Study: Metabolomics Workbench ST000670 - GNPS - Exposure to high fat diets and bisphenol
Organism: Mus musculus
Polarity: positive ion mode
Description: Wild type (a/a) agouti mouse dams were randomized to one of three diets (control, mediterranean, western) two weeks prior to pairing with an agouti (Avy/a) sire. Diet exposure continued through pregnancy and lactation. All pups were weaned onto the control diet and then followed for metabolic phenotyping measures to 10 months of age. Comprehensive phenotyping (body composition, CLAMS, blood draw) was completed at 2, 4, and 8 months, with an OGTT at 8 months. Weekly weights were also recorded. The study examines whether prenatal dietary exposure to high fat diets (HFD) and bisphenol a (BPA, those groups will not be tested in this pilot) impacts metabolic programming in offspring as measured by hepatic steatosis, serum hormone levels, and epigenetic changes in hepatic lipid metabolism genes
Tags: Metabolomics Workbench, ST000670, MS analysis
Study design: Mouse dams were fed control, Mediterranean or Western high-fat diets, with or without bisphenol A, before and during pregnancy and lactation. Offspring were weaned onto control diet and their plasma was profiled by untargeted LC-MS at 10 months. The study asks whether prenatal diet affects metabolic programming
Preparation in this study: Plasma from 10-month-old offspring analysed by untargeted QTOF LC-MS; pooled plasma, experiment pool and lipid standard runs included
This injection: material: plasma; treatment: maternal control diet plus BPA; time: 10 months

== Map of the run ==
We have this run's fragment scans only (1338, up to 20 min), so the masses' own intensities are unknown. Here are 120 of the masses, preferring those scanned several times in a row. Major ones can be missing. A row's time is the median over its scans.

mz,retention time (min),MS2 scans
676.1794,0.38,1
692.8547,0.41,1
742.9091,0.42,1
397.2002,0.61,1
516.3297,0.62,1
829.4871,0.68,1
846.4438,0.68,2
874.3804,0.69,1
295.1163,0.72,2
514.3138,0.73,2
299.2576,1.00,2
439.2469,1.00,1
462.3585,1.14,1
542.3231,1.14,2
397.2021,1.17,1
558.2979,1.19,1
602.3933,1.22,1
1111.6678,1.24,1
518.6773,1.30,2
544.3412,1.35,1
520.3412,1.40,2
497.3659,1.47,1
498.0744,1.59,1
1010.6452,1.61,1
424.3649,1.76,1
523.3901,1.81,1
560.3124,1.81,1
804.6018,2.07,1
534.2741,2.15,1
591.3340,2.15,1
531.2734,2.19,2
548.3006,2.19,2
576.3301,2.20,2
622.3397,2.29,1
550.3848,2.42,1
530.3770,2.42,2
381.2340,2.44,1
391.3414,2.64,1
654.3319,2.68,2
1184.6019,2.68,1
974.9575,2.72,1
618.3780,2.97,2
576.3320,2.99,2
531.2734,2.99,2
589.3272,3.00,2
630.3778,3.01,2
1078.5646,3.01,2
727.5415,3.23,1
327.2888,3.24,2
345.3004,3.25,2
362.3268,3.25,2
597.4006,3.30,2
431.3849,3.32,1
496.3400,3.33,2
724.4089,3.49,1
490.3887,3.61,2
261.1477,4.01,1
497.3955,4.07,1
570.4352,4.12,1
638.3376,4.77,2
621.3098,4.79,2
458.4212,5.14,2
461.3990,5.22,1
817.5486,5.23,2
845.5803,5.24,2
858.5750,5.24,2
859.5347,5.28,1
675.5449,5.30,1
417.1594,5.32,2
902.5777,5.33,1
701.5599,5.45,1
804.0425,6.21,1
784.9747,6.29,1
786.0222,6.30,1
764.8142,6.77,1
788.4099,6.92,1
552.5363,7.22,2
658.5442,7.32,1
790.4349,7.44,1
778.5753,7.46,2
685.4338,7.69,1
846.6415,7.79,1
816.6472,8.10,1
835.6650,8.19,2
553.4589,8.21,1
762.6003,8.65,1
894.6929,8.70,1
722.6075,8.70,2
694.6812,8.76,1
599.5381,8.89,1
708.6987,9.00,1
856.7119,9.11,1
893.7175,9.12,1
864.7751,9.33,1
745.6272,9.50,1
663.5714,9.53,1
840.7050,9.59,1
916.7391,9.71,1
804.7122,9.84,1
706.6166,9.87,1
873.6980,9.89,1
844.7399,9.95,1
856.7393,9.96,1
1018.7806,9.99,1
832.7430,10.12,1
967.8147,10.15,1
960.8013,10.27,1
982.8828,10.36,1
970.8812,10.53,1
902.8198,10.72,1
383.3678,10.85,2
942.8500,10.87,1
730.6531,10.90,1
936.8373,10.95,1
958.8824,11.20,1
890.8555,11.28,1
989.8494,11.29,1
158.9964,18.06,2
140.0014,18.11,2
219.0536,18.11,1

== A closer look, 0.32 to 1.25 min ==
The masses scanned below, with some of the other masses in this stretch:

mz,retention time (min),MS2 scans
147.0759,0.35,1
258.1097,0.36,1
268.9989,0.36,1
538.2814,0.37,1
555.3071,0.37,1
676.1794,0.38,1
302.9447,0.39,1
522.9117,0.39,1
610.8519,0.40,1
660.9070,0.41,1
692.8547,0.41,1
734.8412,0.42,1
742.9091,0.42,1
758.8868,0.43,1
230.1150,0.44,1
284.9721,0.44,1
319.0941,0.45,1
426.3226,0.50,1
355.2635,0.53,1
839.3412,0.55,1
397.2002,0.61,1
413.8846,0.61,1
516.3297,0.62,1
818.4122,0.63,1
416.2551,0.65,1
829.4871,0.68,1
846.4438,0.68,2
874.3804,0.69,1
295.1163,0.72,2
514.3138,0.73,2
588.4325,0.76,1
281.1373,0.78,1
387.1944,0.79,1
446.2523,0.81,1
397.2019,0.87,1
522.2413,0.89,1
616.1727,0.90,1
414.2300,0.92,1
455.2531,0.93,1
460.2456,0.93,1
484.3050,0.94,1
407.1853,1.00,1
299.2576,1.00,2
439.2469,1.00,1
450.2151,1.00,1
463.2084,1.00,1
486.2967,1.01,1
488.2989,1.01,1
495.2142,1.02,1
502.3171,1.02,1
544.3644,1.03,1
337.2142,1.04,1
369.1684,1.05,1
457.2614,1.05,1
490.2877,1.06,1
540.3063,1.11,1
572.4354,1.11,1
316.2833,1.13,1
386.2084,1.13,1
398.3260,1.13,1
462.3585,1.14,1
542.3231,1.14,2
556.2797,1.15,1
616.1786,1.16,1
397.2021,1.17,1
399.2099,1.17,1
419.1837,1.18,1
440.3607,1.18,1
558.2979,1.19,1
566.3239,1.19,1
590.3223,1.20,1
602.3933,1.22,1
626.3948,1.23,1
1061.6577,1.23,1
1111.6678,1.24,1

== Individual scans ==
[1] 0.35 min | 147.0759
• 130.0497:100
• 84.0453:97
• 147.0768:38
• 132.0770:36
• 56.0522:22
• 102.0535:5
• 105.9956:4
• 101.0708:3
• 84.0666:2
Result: Likely Glutamine, NC(=O)CCC(N)C(=O)O (C5H10N2O3, [M+H]+). Likely class: Carboxylic acids and derivatives.
Chance of each structure for C5H10N2O3 [M+H]+:
Glutamine, NC(=O)CCC(N)C(=O)O 89%
none of these 11%
Annotated peaks:
84.0453 = C4H6NO+ loss of CH5NO2
130.0497 = C5H8NO3+ loss of NH3
147.0768 = C5H11N2O3+ precursor

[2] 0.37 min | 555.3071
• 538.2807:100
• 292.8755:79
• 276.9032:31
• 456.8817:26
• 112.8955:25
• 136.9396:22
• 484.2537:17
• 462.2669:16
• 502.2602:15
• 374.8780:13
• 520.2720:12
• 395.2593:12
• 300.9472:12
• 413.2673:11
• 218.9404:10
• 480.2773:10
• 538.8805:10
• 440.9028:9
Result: Ion formula C26H48N2NaO7S+; adduct and structure open. Another ion of the same compound would help confirm this.

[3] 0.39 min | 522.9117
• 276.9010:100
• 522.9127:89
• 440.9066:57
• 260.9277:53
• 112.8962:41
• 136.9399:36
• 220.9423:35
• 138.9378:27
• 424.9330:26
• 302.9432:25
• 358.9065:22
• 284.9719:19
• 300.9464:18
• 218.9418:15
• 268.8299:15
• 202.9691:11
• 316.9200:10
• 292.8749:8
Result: Reads as inorganic or metal-containing ion.

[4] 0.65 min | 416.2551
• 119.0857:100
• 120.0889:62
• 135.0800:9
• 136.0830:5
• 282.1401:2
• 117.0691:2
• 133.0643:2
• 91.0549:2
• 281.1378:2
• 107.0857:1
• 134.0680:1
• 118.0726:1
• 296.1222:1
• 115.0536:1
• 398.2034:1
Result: Small ions: 119.0857 C9H11+. Candidate ion formulas, none certain: C23H34N3O4+ 0.22.

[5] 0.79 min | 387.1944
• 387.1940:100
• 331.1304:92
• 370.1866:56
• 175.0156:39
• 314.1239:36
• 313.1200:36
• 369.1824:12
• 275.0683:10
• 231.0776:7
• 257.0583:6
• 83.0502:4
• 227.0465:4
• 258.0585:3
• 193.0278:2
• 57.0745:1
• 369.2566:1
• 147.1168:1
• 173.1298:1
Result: Losses from the precursor: H2O to 369.1824, C4H8 to 331.1304.

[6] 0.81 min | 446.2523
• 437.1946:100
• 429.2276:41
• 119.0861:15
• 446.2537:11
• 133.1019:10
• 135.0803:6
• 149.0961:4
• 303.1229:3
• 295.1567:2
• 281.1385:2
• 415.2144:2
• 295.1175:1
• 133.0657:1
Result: Losses from the precursor: NH3 to 429.2276. Small ions: 133.1019 C10H13+, 119.0861 C9H11+.

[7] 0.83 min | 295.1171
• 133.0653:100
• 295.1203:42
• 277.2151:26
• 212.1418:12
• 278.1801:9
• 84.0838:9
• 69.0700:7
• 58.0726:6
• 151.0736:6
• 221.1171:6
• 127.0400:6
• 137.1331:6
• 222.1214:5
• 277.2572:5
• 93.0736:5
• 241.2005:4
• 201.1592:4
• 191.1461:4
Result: Losses from the precursor: C6H10O5 to 133.0653. Small ions: 137.1331 C10H17+, 127.0400 C6H7O3+, 69.0700 C5H9+. Candidate ion formulas, none certain: C15H19O6+ 0.24.

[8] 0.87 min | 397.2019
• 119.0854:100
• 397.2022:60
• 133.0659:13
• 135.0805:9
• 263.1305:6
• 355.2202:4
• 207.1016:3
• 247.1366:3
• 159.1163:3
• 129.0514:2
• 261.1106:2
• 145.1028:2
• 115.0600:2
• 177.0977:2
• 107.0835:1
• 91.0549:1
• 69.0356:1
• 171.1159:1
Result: Ion formula C24H29O5+; adduct and structure open.
Chance of each structure for C24H30O6 [M+H-H2O]+:
Dimethyldibenzylidene sorbitol, Cc1ccc(C2OC3COC(c4ccc(C)c(C)c4)OC3C(C(O)CO)O2)cc1C 21%
Cc1ccc(C)c(C2OC3COC(c4cc(C)ccc4C)OC3C(C(O)CO)O2)c1 4%
none of these 75%
Annotated peaks:
119.0854 = C9H11+
133.0659 = C9H9O+
135.0805 = C9H11O+
397.2022 = C24H29O5+ precursor

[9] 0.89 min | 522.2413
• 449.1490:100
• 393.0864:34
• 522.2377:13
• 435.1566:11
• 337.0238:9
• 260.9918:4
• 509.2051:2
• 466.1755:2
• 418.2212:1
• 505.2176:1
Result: Candidate ion formulas, none certain: C27H37N3NaO4S+ 0.08.

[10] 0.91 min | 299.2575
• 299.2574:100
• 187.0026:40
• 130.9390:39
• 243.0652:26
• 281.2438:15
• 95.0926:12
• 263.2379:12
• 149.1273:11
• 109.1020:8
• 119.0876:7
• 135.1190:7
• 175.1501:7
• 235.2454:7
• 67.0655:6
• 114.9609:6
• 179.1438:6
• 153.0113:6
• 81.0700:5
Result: Best ion formula, uncertain: C18H35O3+.

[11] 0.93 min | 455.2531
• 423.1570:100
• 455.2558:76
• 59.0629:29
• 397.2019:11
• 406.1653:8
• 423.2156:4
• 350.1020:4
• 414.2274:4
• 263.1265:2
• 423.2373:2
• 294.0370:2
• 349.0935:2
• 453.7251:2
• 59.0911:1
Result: Best ion formula, uncertain: C26H35N2O5+. Another ion of the same compound would help confirm this.

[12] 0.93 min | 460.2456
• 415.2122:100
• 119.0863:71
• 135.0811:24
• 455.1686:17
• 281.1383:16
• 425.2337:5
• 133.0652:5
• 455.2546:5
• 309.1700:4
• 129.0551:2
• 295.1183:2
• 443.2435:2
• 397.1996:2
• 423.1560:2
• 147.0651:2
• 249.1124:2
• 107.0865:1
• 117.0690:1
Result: Small ions: 135.0811 C9H11O+, 119.0863 C9H11+. Candidate ion formulas, none certain: C24H34N3O6+ 0.13.

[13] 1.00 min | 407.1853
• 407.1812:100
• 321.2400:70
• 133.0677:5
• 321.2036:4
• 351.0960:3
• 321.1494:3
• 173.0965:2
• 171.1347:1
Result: Best ion formula, uncertain: C23H28NaO5+. Another ion of the same compound would help confirm this.

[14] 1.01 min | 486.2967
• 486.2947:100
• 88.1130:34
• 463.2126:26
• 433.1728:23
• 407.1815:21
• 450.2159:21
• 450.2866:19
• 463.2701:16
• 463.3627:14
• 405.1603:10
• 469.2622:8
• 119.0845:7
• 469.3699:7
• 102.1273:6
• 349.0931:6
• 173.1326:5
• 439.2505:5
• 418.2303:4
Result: Small ions: 173.1326 C13H17+, 102.1273 C6H16N+, 88.1130 C5H14N+.

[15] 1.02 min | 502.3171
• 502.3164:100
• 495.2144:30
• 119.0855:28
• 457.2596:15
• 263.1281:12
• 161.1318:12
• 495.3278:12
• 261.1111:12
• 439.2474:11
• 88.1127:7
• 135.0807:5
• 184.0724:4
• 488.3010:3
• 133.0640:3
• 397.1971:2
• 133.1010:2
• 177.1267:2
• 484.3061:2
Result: Losses from the precursor: C2H7N to 457.2596. Small ions: 133.1010 C10H13+, 119.0855 C9H11+, 88.1127 C5H14N+.

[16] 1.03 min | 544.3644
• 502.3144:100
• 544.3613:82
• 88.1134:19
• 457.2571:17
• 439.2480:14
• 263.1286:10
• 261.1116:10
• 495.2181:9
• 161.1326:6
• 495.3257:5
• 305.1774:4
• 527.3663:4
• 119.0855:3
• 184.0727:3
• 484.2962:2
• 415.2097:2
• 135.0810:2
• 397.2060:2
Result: Small ions: 161.1326 C12H17+, 88.1134 C5H14N+.

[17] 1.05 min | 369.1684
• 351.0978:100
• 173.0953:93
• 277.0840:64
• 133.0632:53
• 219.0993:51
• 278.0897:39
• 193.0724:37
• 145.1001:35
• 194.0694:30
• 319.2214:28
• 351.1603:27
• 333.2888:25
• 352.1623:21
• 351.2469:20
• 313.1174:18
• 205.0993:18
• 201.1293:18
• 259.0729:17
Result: Best ion formula, uncertain: C20H26NaO5+. This scan alone may not settle the call.

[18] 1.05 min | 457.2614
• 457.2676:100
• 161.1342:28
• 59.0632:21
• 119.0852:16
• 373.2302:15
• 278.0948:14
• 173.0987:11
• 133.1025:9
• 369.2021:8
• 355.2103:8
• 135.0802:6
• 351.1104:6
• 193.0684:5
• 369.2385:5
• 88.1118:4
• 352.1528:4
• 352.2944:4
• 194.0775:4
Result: Small ions: 133.1025 C10H13+, 119.0852 C9H11+, 88.1118 C5H14N+.

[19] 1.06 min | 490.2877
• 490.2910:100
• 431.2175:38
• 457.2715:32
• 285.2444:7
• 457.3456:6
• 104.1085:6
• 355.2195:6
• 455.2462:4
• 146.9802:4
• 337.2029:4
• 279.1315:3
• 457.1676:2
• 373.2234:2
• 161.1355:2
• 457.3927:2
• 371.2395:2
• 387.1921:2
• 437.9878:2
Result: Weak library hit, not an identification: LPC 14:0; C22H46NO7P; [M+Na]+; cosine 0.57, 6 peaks.

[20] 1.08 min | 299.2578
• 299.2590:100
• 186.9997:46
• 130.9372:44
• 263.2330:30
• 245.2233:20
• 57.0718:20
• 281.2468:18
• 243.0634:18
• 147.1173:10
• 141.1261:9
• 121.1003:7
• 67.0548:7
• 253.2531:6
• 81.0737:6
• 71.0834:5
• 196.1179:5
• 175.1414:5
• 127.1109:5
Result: Ion formula C18H35O3+; adduct and structure open.

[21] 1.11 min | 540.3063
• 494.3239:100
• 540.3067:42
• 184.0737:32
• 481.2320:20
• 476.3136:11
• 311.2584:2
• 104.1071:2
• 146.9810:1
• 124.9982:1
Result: Best ion formula, uncertain: C26H48NNaO7P+. This scan alone may not settle the call.

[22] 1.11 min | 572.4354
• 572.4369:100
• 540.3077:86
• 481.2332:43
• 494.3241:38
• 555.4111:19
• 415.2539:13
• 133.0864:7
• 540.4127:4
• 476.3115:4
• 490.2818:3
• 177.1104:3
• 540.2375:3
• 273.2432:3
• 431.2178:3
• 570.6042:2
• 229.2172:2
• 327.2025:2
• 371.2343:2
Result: Best ion formula, uncertain: C28H62NO10+. This scan alone may not settle the call. Much of the strong signal is not assigned to this ion.

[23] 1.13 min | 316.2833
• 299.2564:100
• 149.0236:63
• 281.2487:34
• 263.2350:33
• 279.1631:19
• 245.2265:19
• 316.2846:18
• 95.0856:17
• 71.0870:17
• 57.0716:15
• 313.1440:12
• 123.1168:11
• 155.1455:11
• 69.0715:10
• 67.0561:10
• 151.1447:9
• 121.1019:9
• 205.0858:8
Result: Losses from the precursor: NH3 to 299.2564. Small ions: 95.0856 C7H11+.

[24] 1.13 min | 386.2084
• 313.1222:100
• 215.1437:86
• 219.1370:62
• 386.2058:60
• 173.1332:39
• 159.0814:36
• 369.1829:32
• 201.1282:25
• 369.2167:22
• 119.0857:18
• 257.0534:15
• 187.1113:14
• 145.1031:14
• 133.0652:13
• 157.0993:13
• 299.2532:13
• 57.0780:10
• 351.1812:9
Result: Best ion formula, uncertain: C21H28N3O4+. This scan alone may not settle the call.
Annotated peaks:
119.0857 = C9H11+
133.0652 = C9H9O+
159.0814 = C11H11O+
173.1332 = C13H17+
187.1113 = C13H15O+ loss of C8H13N3O3
201.1282 = C14H17O+ loss of C7H11N3O3
215.1437 = C15H19O+ loss of C6H9N3O3
369.1829 = C21H25N2O4+ loss of NH3
386.2058 = C21H28N3O4+ precursor

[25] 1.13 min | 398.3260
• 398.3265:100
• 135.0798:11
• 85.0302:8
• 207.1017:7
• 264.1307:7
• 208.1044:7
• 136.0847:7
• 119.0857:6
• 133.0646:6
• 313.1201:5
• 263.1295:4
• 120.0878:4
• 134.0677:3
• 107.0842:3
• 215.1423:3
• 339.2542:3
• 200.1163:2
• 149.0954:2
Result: Best ion formula, uncertain: C23H44NO4+.

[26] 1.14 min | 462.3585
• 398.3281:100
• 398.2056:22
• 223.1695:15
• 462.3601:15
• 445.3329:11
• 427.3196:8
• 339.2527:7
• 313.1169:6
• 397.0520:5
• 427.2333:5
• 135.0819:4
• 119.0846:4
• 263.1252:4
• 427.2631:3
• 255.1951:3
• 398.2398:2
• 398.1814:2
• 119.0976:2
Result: Losses from the precursor: NH3 to 445.3329. Candidate ion formulas, none certain: C28H48NO4+ 0.88. Assuming C28H48NO4+: assigned product ions: 445.3329 C28H45O4+, 427.3196 C28H43O3+, 398.3281 C23H44NO4+, 339.2527 C20H35O4+, 223.1695 C14H23O2+, 119.0846 C9H11+.

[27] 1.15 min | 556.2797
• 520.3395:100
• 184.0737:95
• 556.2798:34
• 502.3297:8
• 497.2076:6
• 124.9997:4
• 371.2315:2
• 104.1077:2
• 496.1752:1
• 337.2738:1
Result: Best ion formula, uncertain: C26H48KNO7P+. Another ion of the same compound would help confirm this.

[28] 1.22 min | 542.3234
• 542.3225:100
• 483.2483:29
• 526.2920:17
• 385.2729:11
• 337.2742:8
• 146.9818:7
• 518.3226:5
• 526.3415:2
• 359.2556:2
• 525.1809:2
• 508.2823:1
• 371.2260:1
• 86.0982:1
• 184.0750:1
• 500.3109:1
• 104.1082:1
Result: Tentatively the lipid LPC 18:2 (C26H50NO7P, [M+Na]+).
Annotated peaks:
146.9818 = C2H5NaO4P+
359.2556 = C21H36NaO3+ loss of C5H14NO4P
483.2483 = C23H41NaO7P+ loss of C3H9N
526.2920 = C25H46NNaO7P+ loss of CH4
542.3225 = C26H50NNaO7P+ precursor

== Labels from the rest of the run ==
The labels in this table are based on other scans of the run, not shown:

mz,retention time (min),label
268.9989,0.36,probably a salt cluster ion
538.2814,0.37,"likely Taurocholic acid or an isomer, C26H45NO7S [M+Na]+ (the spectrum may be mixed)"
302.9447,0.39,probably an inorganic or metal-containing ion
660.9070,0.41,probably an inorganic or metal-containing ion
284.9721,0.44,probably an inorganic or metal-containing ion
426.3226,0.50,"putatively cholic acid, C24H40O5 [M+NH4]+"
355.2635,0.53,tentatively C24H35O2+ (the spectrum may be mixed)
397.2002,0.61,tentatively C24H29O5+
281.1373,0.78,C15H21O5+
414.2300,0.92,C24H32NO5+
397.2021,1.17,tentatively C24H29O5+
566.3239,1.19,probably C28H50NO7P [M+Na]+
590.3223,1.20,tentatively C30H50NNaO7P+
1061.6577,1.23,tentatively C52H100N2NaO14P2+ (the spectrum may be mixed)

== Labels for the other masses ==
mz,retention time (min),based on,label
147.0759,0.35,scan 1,"likely Glutamine, C5H10N2O3 [M+H]+"
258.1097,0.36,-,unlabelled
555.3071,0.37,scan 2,probably C26H48N2NaO7S+
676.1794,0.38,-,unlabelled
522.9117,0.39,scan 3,probably an inorganic or metal-containing ion
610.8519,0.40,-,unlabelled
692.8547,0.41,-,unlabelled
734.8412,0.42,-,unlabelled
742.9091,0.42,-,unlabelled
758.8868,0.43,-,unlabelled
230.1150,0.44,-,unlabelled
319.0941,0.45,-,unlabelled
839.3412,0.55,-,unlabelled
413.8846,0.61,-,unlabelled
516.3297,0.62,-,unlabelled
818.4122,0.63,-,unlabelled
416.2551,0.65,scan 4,unlabelled
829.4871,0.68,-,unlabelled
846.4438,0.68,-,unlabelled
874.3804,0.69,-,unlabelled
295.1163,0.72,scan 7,unlabelled
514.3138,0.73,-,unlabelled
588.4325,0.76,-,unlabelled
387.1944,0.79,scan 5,unlabelled
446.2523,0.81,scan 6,unlabelled
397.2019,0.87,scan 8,C24H29O5+
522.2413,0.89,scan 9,unlabelled
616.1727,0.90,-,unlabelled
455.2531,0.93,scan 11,tentatively C26H35N2O5+
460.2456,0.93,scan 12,unlabelled
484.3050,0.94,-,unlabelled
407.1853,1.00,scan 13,tentatively C23H28NaO5+
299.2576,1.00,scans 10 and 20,tentatively C18H35O3+
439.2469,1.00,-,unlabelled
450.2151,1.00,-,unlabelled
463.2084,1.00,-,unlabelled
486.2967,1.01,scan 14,unlabelled
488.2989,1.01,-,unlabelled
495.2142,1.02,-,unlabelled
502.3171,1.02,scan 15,unlabelled
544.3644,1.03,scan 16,unlabelled
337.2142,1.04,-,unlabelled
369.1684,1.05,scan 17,tentatively C20H26NaO5+
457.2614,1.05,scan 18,unlabelled
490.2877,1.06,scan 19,unlabelled
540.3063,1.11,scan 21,tentatively C26H48NNaO7P+
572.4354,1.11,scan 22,tentatively C28H62NO10+ (the spectrum may be mixed)
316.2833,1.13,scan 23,unlabelled
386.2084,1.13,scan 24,tentatively C21H28N3O4+
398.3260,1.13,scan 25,tentatively C23H44NO4+
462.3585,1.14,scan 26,unlabelled
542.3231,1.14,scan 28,"tentatively LPC 18:2, C26H50NO7P [M+Na]+"
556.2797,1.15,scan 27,tentatively C26H48KNO7P+
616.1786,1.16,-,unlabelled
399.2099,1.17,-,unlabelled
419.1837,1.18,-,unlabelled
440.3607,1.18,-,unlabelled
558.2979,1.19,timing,probably [M+K]+ of the molecule that gives 542.3231 (tentatively LPC 18:2)
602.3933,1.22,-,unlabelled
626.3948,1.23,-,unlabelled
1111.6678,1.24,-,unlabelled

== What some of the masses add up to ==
- At 1.14 min, 2 masses probably come from one molecule, tentatively LPC 18:2 (C26H50NO7P): 542.3231 [M+Na]+ and 558.2979 [M+K]+.